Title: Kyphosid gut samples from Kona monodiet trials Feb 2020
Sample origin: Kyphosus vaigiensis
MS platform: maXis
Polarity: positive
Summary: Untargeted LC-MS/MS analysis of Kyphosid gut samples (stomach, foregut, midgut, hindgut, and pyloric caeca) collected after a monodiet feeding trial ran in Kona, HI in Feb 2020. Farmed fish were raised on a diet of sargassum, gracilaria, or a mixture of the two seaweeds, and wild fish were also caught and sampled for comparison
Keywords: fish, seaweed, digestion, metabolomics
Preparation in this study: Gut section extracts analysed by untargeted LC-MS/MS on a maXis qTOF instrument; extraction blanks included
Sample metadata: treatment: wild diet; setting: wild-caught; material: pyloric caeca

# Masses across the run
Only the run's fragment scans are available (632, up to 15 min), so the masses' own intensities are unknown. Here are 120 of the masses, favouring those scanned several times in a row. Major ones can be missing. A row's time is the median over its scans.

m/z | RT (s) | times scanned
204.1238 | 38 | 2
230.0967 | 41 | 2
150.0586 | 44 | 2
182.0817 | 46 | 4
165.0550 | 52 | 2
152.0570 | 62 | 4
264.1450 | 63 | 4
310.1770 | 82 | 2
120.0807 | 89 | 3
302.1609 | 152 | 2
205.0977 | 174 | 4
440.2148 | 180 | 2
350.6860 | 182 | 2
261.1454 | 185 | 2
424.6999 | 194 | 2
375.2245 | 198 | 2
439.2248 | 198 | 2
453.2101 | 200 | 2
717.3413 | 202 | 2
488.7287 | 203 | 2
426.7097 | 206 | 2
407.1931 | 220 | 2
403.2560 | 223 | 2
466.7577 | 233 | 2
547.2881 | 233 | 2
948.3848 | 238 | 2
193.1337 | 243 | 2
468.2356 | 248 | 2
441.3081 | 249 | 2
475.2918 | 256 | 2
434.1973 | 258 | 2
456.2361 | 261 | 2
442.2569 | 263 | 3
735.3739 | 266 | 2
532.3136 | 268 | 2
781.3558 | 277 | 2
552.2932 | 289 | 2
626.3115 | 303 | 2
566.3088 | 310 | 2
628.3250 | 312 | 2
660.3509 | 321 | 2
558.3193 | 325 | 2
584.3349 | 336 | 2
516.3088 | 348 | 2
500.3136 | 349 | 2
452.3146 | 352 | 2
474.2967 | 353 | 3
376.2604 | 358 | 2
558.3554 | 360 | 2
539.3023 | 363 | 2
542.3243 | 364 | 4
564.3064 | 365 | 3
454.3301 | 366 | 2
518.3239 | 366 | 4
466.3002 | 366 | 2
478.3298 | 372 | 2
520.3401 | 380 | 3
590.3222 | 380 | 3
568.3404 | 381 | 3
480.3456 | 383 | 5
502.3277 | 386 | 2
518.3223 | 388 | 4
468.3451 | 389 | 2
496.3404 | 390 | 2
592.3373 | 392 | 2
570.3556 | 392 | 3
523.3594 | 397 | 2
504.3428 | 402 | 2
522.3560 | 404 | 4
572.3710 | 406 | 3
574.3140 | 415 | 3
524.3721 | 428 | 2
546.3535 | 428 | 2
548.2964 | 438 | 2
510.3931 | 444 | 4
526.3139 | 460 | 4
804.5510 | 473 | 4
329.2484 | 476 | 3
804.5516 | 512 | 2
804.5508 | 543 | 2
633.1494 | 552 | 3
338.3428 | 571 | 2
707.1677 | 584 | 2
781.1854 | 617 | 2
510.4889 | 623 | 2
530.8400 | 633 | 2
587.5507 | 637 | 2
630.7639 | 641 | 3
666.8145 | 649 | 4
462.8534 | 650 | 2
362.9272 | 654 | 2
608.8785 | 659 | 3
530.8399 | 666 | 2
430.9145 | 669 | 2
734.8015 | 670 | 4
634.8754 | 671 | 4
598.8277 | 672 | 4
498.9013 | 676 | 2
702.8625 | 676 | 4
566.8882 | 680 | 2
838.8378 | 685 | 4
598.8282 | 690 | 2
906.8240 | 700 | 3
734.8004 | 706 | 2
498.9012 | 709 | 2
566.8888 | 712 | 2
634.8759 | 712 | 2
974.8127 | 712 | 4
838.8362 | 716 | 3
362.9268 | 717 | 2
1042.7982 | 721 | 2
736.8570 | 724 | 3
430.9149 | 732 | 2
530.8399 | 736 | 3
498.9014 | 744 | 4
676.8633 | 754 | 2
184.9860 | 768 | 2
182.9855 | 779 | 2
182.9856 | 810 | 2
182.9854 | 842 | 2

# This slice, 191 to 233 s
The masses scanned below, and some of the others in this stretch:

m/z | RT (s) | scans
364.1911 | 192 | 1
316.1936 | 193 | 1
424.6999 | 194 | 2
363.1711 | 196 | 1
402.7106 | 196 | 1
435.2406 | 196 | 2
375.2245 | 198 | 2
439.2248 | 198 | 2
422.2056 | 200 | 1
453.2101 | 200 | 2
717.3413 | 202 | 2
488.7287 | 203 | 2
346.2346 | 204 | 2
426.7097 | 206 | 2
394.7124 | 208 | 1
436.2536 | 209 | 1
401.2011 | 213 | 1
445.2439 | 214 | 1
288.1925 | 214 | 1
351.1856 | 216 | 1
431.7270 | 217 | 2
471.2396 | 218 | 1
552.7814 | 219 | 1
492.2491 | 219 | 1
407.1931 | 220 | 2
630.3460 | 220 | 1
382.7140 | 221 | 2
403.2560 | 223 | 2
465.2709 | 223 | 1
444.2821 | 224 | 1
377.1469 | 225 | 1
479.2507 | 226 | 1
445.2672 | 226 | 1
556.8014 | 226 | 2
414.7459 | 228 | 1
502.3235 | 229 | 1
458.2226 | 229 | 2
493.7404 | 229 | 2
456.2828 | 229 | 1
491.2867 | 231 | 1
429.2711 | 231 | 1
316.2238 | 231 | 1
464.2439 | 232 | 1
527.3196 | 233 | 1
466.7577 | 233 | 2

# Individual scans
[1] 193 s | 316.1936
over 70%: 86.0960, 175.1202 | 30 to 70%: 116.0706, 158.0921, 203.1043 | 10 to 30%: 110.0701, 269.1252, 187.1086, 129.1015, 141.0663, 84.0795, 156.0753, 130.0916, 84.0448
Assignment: Low-mass fragments fit 116.0706 C5H10NO2+, 86.0960 C5H12N+, 84.0448 C4H6NO+.

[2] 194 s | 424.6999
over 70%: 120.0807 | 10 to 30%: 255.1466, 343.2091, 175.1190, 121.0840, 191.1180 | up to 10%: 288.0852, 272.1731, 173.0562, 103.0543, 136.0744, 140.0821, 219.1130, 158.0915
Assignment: Low-mass fragments fit 120.0807 C8H10N+, 103.0543 C8H7+.

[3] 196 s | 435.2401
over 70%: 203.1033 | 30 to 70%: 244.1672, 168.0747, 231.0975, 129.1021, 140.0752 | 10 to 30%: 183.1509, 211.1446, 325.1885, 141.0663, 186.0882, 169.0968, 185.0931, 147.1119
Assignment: Probably not a sample metabolite as such: magnesium adduct ion, MgC15H38N3O8Na+.

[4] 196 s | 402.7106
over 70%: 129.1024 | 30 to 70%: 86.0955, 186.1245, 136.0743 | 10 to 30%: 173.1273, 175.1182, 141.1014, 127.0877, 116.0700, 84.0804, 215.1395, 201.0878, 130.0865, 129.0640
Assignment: Low-mass fragments fit 130.0865 C6H12NO2+, 129.1024 C6H13N2O+, 116.0700 C5H10NO2+, 86.0955 C5H12N+, 84.0804 C5H10N+.

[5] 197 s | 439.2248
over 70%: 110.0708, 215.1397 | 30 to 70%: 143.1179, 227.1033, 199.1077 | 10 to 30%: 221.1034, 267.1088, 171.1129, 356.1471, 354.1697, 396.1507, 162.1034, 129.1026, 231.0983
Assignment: Low-mass fragments fit 143.1179 C7H15N2O+, 129.1026 C6H13N2O+, 110.0708 C5H8N3+.

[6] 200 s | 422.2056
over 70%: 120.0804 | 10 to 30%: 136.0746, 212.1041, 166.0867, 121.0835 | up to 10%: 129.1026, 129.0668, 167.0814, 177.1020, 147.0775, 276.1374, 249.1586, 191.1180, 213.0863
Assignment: Low-mass fragments fit 166.0867 C9H12NO2+, 129.1026 C6H13N2O+, 120.0804 C8H10N+. Candidate ion formulas, none certain: C22H29N3NaO4+ 0.09.

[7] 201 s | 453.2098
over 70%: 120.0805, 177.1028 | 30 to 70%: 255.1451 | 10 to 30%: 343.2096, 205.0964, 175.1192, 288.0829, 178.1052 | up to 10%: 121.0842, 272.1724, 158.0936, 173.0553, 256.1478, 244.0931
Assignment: Low-mass fragments fit 173.0553 C6H9N2O4+, 120.0805 C8H10N+.

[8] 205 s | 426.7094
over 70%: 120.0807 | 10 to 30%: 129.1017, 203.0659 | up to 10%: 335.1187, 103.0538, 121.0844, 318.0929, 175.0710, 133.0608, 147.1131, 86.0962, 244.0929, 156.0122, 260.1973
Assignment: Low-mass fragments fit 120.0807 C8H10N+, 103.0538 C8H7+, 86.0962 C5H12N+.

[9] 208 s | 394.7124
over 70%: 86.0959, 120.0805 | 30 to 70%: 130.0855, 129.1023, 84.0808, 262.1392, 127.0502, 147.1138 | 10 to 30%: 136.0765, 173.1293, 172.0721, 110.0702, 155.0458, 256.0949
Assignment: Low-mass fragments fit 129.1023 C6H13N2O+, 120.0805 C8H10N+, 86.0959 C5H12N+, 84.0808 C5H10N+.

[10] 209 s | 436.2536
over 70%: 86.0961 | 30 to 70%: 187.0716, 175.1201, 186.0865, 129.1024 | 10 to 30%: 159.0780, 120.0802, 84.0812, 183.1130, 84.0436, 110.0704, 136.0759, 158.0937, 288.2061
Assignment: Low-mass fragments fit 136.0759 C8H10NO+, 129.1024 C6H13N2O+, 120.0802 C8H10N+, 110.0704 C5H8N3+, 86.0961 C5H12N+, 84.0812 C5H10N+, 84.0436 C4H6NO+.

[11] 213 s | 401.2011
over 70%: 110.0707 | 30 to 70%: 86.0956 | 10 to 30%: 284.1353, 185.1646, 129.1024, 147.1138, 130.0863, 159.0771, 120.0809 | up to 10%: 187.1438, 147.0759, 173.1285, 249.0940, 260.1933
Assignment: Low-mass fragments fit 147.0759 C5H11N2O3+, 130.0863 C6H12NO2+, 129.1024 C6H13N2O+, 120.0809 C8H10N+, 110.0707 C5H8N3+, 86.0956 C5H12N+.

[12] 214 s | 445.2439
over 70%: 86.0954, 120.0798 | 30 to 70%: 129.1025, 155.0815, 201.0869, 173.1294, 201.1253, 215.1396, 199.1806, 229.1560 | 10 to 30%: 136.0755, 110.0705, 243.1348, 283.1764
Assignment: Low-mass fragments fit 129.1025 C6H13N2O+, 120.0798 C8H10N+, 110.0705 C5H8N3+, 86.0954 C5H12N+.

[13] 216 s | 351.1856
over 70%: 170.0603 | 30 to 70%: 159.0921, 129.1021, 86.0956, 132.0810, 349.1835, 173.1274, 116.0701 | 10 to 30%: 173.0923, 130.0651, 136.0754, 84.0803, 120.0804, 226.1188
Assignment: Low-mass fragments fit 132.0810 C9H10N+, 130.0651 C9H8N+, 120.0804 C8H10N+, 116.0701 C5H10NO2+, 86.0956 C5H12N+, 84.0803 C5H10N+.

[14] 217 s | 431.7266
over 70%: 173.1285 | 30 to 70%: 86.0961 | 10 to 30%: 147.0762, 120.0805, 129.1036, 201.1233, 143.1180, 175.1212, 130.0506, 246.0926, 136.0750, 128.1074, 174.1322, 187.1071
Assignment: Low-mass fragments fit 147.0762 C5H11N2O3+, 143.1180 C7H15N2O+, 130.0506 C5H8NO3+, 128.1074 C7H14NO+, 120.0805 C8H10N+, 86.0961 C5H12N+.

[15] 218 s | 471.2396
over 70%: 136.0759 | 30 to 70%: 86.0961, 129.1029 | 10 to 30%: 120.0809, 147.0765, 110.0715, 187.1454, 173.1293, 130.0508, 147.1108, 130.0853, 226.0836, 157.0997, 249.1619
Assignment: Low-mass fragments fit 136.0759 C8H10NO+, 129.1029 C6H13N2O+, 120.0809 C8H10N+, 86.0961 C5H12N+.

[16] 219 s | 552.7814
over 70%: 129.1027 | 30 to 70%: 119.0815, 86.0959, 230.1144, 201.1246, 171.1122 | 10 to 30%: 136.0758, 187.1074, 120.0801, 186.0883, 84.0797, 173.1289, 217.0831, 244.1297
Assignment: Low-mass fragments fit 136.0758 C8H10NO+, 129.1027 C6H13N2O+, 120.0801 C8H10N+, 86.0959 C5H12N+, 84.0797 C5H10N+.

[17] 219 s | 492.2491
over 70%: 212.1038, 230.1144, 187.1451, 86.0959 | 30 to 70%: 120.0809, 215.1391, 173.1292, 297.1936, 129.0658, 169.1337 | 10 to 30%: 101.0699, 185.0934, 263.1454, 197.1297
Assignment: Low-mass fragments fit 169.1337 C9H17N2O+, 120.0809 C8H10N+, 101.0699 C4H9N2O+, 86.0959 C5H12N+.

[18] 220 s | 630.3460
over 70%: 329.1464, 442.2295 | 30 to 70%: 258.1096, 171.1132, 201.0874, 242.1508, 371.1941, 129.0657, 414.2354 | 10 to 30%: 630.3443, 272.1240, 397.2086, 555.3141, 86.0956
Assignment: Mass differences fit C2H5NO2 to 555.3141. Low-mass fragments fit 129.0657 C5H9N2O2+, 86.0956 C5H12N+.

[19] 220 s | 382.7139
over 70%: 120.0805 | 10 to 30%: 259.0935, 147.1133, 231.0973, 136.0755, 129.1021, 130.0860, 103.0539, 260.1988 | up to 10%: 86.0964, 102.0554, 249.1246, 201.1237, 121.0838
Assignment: Low-mass fragments fit 120.0805 C8H10N+, 103.0539 C8H7+, 102.0554 C4H8NO2+, 86.0964 C5H12N+.

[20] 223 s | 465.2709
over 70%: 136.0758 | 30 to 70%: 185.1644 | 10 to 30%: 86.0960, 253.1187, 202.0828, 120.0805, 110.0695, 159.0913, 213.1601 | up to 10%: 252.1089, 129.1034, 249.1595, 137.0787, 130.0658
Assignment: Ion formula probably C23H37N4O6+.
Assigned peaks: 253.1187 C12H17N2O4+; 249.1595 C14H21N2O2+; 213.1601 C11H21N2O2+; 202.0828 C7H12N3O4+; 185.1644 C10H21N2O+; 159.0913 C10H11N2+; 136.0758 C8H10NO+; 130.0658 C9H8N+; 120.0805 C8H10N+; 86.0960 C5H12N+

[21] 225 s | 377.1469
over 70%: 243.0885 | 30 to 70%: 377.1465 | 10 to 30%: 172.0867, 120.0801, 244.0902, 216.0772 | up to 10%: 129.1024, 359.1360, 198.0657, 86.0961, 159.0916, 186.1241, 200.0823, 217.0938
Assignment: [M+H]+ of C17H20N4O6, probably Riboflavin, Cc1cc2nc3c(=O)[nH]c(=O)nc-3n(CC(O)C(O)C(O)CO)c2cc1C.
Chance of each structure for C17H20N4O6 [M+H]+: Riboflavin, Cc1cc2nc3c(=O)[nH]c(=O)nc-3n(CC(O)C(O)C(O)CO)c2cc1C 0.90; not listed 0.10
Assigned peaks: 377.1465 C17H21N4O6+ (precursor); 359.1360 C17H19N4O5+ loss of H2O; 216.0772 C11H10N3O2+; 200.0823 C11H10N3O+; 198.0657 C11H8N3O+; 186.1241 C8H16N3O2+; 172.0867 C10H10N3+; 159.0916 C10H11N2+; 129.1024 C6H13N2O+; 120.0801 C8H10N+; 86.0961 C5H12N+

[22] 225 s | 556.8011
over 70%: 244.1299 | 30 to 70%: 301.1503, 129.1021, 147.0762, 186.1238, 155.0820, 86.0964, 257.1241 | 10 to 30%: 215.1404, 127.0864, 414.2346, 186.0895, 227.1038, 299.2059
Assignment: Low-mass fragments fit 147.0762 C5H11N2O3+, 86.0964 C5H12N+.

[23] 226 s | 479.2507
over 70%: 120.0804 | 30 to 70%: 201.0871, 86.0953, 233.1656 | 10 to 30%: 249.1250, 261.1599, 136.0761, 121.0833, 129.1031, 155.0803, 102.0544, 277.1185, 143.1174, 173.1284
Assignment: [M+H]+ of C23H34N4O7; a weak lead is Glu-Leu-Phe-Ala, CC(C)CC(NC(=O)C(N)CCC(=O)O)C(=O)NC(Cc1ccccc1)C(=O)NC(C)C(=O)O or something close to it.
Assigned peaks: 277.1185 C14H17N2O4+; 261.1599 C15H21N2O2+; 249.1250 C16H15N3+•; 233.1656 C14H21N2O+; 201.0871 C8H13N2O4+; 173.1284 C8H17N2O2+; 155.0803 C7H11N2O2+; 143.1174 C7H15N2O+; 136.0761 C8H10NO+; 120.0804 C8H10N+; 102.0544 C4H8NO2+; 86.0953 C5H12N+

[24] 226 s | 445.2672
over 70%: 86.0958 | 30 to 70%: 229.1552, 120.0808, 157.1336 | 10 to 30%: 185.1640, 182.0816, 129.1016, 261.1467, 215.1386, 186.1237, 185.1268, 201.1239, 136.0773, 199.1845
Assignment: Ion C20H37N4O7+, likely [M+H]+ of C20H36N4O7; structure open. A better scan would help confirm this.
Assigned peaks: 229.1552 C11H21N2O3+; 215.1386 C10H19N2O3+; 201.1239 C9H17N2O3+; 186.1237 C8H16N3O2+; 185.1640 C10H21N2O+; 182.0816 C9H12NO3+; 157.1336 C8H17N2O+; 129.1016 C6H13N2O+; 120.0808 C8H10N+; 86.0958 C5H12N+

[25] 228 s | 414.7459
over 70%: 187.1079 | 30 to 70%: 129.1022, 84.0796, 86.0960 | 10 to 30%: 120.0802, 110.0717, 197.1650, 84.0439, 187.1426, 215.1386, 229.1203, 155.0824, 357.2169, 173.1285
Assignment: Low-mass fragments fit 120.0802 C8H10N+, 86.0960 C5H12N+, 84.0439 C4H6NO+.

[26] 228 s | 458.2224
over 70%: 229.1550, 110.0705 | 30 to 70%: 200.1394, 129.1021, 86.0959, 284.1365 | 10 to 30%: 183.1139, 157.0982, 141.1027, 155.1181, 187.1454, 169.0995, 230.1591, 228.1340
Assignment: Low-mass fragments fit 155.1181 C8H15N2O+, 141.1027 C7H13N2O+, 110.0705 C5H8N3+, 86.0959 C5H12N+.

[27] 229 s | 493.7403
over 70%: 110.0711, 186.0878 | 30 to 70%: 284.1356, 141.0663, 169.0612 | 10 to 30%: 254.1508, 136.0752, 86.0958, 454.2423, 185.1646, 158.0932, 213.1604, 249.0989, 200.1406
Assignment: Low-mass fragments fit 86.0958 C5H12N+.

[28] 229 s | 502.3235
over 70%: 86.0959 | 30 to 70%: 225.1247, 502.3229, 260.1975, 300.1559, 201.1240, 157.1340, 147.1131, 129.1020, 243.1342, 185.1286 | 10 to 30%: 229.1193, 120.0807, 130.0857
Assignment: Ion C23H44N5O7+, likely [M+H]+ of C23H43N5O7; structure open.
Assigned peaks: 502.3229 C23H44N5O7+ (precursor); 300.1559 C13H22N3O5+; 243.1342 C11H19N2O4+; 229.1193 C10H17N2O4+; 225.1247 C14H15N3+•; 201.1240 C9H17N2O3+; 185.1286 C9H17N2O2+; 157.1340 C8H17N2O+; 147.1131 C6H15N2O2+; 130.0857 C6H12NO2+; 129.1020 C6H13N2O+; 120.0807 C8H10N+; 86.0959 C5H12N+

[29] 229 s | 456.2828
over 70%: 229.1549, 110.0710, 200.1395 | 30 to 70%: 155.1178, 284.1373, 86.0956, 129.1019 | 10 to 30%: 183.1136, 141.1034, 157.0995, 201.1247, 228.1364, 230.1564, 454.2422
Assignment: Ion C21H38N5O6+, likely [M+H]+ of C21H37N5O6; structure open.
Assigned peaks: 284.1373 C13H20N2O5+•; 229.1549 C11H21N2O3+; 201.1247 C12H15N3+•; 200.1395 C9H18N3O2+; 183.1136 C9H15N2O2+; 155.1178 C8H15N2O+; 129.1019 C6H13N2O+; 110.0710 C5H8N3+; 86.0956 C5H12N+

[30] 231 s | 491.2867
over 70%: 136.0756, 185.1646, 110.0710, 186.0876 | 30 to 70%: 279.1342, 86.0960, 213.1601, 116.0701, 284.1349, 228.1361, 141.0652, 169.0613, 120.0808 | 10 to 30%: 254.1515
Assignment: Ion C25H39N4O6+, likely [M+H]+ of C25H38N4O6; structure open.
Assigned peaks: 284.1349 C13H20N2O5+•; 279.1342 C14H19N2O4+; 213.1601 C11H21N2O2+; 186.0876 C7H12N3O3+; 185.1646 C10H21N2O+; 169.0613 C7H9N2O3+; 141.0652 C6H9N2O2+; 136.0756 C8H10NO+; 120.0808 C8H10N+; 116.0701 C5H10NO2+; 110.0710 C5H8N3+; 86.0960 C5H12N+

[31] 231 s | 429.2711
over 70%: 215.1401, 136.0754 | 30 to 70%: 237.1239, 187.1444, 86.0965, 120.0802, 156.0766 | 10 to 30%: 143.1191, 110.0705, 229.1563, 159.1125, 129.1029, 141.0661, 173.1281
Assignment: Ion formula probably C20H37N4O6+. A better scan would help confirm this.
Assigned peaks: 237.1239 C12H17N2O3+; 229.1563 C14H19N3+•; 215.1401 C13H17N3+•; 187.1444 C9H19N2O2+; 173.1281 C8H17N2O2+; 159.1125 C7H15N2O2+; 156.0766 C6H10N3O2+; 141.0661 C6H9N2O2+; 136.0754 C8H10NO+; 129.1029 C6H13N2O+; 120.0802 C8H10N+; 110.0705 C5H8N3+; 86.0965 C5H12N+

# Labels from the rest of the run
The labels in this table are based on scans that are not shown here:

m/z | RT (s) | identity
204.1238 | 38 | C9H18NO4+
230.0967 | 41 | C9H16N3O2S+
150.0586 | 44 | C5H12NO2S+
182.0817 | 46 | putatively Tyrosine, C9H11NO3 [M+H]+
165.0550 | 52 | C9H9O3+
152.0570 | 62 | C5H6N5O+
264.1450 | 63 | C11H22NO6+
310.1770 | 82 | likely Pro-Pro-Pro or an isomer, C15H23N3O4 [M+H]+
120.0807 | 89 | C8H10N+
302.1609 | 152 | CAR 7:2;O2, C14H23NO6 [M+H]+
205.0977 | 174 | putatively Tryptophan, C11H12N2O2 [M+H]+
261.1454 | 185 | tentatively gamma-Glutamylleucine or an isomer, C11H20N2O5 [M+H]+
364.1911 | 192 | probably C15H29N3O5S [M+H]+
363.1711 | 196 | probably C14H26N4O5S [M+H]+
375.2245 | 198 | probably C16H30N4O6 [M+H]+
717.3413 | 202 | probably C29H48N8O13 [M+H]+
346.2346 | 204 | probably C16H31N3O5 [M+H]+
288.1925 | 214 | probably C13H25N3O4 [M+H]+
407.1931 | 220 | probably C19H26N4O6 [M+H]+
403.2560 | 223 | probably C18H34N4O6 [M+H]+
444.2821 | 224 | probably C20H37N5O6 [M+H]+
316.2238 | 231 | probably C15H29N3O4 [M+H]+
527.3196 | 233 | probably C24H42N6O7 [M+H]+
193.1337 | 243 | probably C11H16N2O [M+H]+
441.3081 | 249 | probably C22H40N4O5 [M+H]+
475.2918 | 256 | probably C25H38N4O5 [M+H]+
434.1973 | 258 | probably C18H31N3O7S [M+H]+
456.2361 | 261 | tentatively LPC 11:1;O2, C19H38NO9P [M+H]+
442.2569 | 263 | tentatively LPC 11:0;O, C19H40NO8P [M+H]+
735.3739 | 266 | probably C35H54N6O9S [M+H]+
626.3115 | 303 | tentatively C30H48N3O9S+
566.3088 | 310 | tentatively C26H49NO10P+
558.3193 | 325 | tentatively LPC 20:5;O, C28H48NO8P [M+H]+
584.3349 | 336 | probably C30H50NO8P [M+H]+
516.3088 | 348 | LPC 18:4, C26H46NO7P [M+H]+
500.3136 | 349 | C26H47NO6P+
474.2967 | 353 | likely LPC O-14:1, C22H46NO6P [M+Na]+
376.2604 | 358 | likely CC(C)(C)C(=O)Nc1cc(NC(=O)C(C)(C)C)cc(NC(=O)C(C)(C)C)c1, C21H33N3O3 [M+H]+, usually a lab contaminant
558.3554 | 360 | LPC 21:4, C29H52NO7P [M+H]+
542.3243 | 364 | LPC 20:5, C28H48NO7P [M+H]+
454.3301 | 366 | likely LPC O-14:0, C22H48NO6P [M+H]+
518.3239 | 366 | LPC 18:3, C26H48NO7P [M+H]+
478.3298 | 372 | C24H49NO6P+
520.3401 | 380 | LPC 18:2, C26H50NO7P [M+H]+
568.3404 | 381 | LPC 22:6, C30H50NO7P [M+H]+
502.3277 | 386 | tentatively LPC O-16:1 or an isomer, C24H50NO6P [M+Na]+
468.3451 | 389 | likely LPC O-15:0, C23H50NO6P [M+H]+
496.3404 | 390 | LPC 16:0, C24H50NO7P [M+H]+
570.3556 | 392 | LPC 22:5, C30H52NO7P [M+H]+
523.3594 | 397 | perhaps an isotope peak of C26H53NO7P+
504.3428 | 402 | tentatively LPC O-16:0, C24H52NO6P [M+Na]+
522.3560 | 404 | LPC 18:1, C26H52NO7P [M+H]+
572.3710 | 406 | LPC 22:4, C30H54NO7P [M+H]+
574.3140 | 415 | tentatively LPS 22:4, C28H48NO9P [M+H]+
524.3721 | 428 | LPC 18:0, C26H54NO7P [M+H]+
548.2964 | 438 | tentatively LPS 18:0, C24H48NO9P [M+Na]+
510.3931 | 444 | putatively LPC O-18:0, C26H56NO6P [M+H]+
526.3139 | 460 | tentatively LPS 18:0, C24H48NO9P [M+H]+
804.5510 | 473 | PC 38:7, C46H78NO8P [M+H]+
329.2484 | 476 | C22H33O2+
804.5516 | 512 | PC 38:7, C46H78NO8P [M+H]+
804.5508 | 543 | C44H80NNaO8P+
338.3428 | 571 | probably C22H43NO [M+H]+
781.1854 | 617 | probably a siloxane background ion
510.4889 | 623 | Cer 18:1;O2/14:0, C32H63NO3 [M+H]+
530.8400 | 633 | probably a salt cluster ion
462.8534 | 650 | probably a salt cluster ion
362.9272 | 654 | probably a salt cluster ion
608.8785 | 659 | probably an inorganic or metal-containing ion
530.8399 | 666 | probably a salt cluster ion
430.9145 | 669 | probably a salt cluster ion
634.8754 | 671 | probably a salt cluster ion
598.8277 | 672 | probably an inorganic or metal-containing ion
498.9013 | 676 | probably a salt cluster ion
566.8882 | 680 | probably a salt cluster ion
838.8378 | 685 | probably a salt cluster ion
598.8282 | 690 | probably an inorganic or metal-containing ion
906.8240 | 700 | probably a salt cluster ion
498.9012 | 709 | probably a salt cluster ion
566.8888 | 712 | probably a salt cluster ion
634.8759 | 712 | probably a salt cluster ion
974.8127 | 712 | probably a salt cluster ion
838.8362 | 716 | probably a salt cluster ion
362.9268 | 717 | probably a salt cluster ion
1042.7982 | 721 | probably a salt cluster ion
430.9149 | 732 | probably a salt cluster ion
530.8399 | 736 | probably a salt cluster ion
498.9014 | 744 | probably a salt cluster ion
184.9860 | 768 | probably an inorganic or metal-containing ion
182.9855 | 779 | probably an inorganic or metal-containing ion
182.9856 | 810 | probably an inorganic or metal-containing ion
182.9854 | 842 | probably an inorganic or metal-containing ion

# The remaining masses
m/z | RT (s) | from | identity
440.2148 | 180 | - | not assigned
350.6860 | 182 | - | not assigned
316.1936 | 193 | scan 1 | not assigned
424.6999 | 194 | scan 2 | not assigned
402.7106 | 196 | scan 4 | not assigned
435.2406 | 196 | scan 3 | probably a magnesium adduct ion
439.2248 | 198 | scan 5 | not assigned
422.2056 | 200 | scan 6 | not assigned
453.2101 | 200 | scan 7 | not assigned
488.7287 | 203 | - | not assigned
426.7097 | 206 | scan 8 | not assigned
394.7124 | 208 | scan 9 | not assigned
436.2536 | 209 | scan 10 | not assigned
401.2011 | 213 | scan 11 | not assigned
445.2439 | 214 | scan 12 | not assigned
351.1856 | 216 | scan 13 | not assigned
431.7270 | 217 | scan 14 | not assigned
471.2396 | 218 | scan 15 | not assigned
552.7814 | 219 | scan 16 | not assigned
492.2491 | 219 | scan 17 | not assigned
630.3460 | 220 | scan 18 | not assigned
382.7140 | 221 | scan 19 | not assigned
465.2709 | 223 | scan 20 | tentatively C23H37N4O6+
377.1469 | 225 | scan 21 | likely Riboflavin, C17H20N4O6 [M+H]+
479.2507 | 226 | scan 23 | tentatively Glu-Leu-Phe-Ala or an isomer, C23H34N4O7 [M+H]+
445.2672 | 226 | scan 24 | probably C20H36N4O7 [M+H]+
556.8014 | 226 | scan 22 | not assigned
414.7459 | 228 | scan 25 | not assigned
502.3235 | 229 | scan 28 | probably C23H43N5O7 [M+H]+
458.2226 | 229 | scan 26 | not assigned
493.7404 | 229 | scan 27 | not assigned
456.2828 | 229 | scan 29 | probably C21H37N5O6 [M+H]+
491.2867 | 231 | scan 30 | probably C25H38N4O6 [M+H]+
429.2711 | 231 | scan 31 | tentatively C20H37N4O6+
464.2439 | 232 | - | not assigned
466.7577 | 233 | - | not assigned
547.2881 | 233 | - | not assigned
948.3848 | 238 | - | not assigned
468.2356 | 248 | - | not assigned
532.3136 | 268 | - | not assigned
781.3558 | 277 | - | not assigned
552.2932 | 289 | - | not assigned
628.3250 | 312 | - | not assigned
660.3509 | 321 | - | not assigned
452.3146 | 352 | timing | probably [M+H]+ of the molecule that gives 474.2967 (likely LPC O-14:1)
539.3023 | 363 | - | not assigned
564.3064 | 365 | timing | probably [M+Na]+ of the molecule that gives 542.3243 (LPC 20:5)
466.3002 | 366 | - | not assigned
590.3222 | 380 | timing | probably [M+Na]+ of the molecule that gives 568.3404 (LPC 22:6)
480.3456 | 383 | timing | probably [M+H]+ of the molecule that gives 502.3277 (tentatively LPC O-16:1 or an isomer)
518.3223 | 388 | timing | probably [M+Na]+ of the molecule that gives 496.3404 (LPC 16:0)
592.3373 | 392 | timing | probably [M+Na]+ of the molecule that gives 570.3556 (LPC 22:5)
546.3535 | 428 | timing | probably [M+Na]+ of the molecule that gives 524.3721 (LPC 18:0)
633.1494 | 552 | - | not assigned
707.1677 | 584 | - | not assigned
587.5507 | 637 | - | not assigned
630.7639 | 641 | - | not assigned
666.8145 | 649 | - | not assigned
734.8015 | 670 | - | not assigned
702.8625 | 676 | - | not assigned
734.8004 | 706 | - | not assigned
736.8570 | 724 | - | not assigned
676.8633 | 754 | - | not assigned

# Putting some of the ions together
- At 353 s, 2 masses probably come from one molecule, likely LPC O-14:1 (C22H46NO6P): 474.2967 [M+Na]+ and 452.3146 [M+H]+.
- At 364 s, 2 masses probably come from one molecule, LPC 20:5 (C28H48NO7P): 542.3243 [M+H]+ and 564.3064 [M+Na]+.
- At 381 s, 2 masses probably come from one molecule, LPC 22:6 (C30H50NO7P): 568.3404 [M+H]+ and 590.3222 [M+Na]+.
- At 386 s, 2 masses probably come from one molecule, tentatively LPC O-16:1 or an isomer (C24H50NO6P): 502.3277 [M+Na]+ and 480.3456 [M+H]+.
- At 390 s, 2 masses probably come from one molecule, LPC 16:0 (C24H50NO7P): 496.3404 [M+H]+ and 518.3223 [M+Na]+.
- At 392 s, 2 masses probably come from one molecule, LPC 22:5 (C30H52NO7P): 570.3556 [M+H]+ and 592.3373 [M+Na]+.
- At 428 s, 2 masses probably come from one molecule, LPC 18:0 (C26H54NO7P): 524.3721 [M+H]+ and 546.3535 [M+Na]+.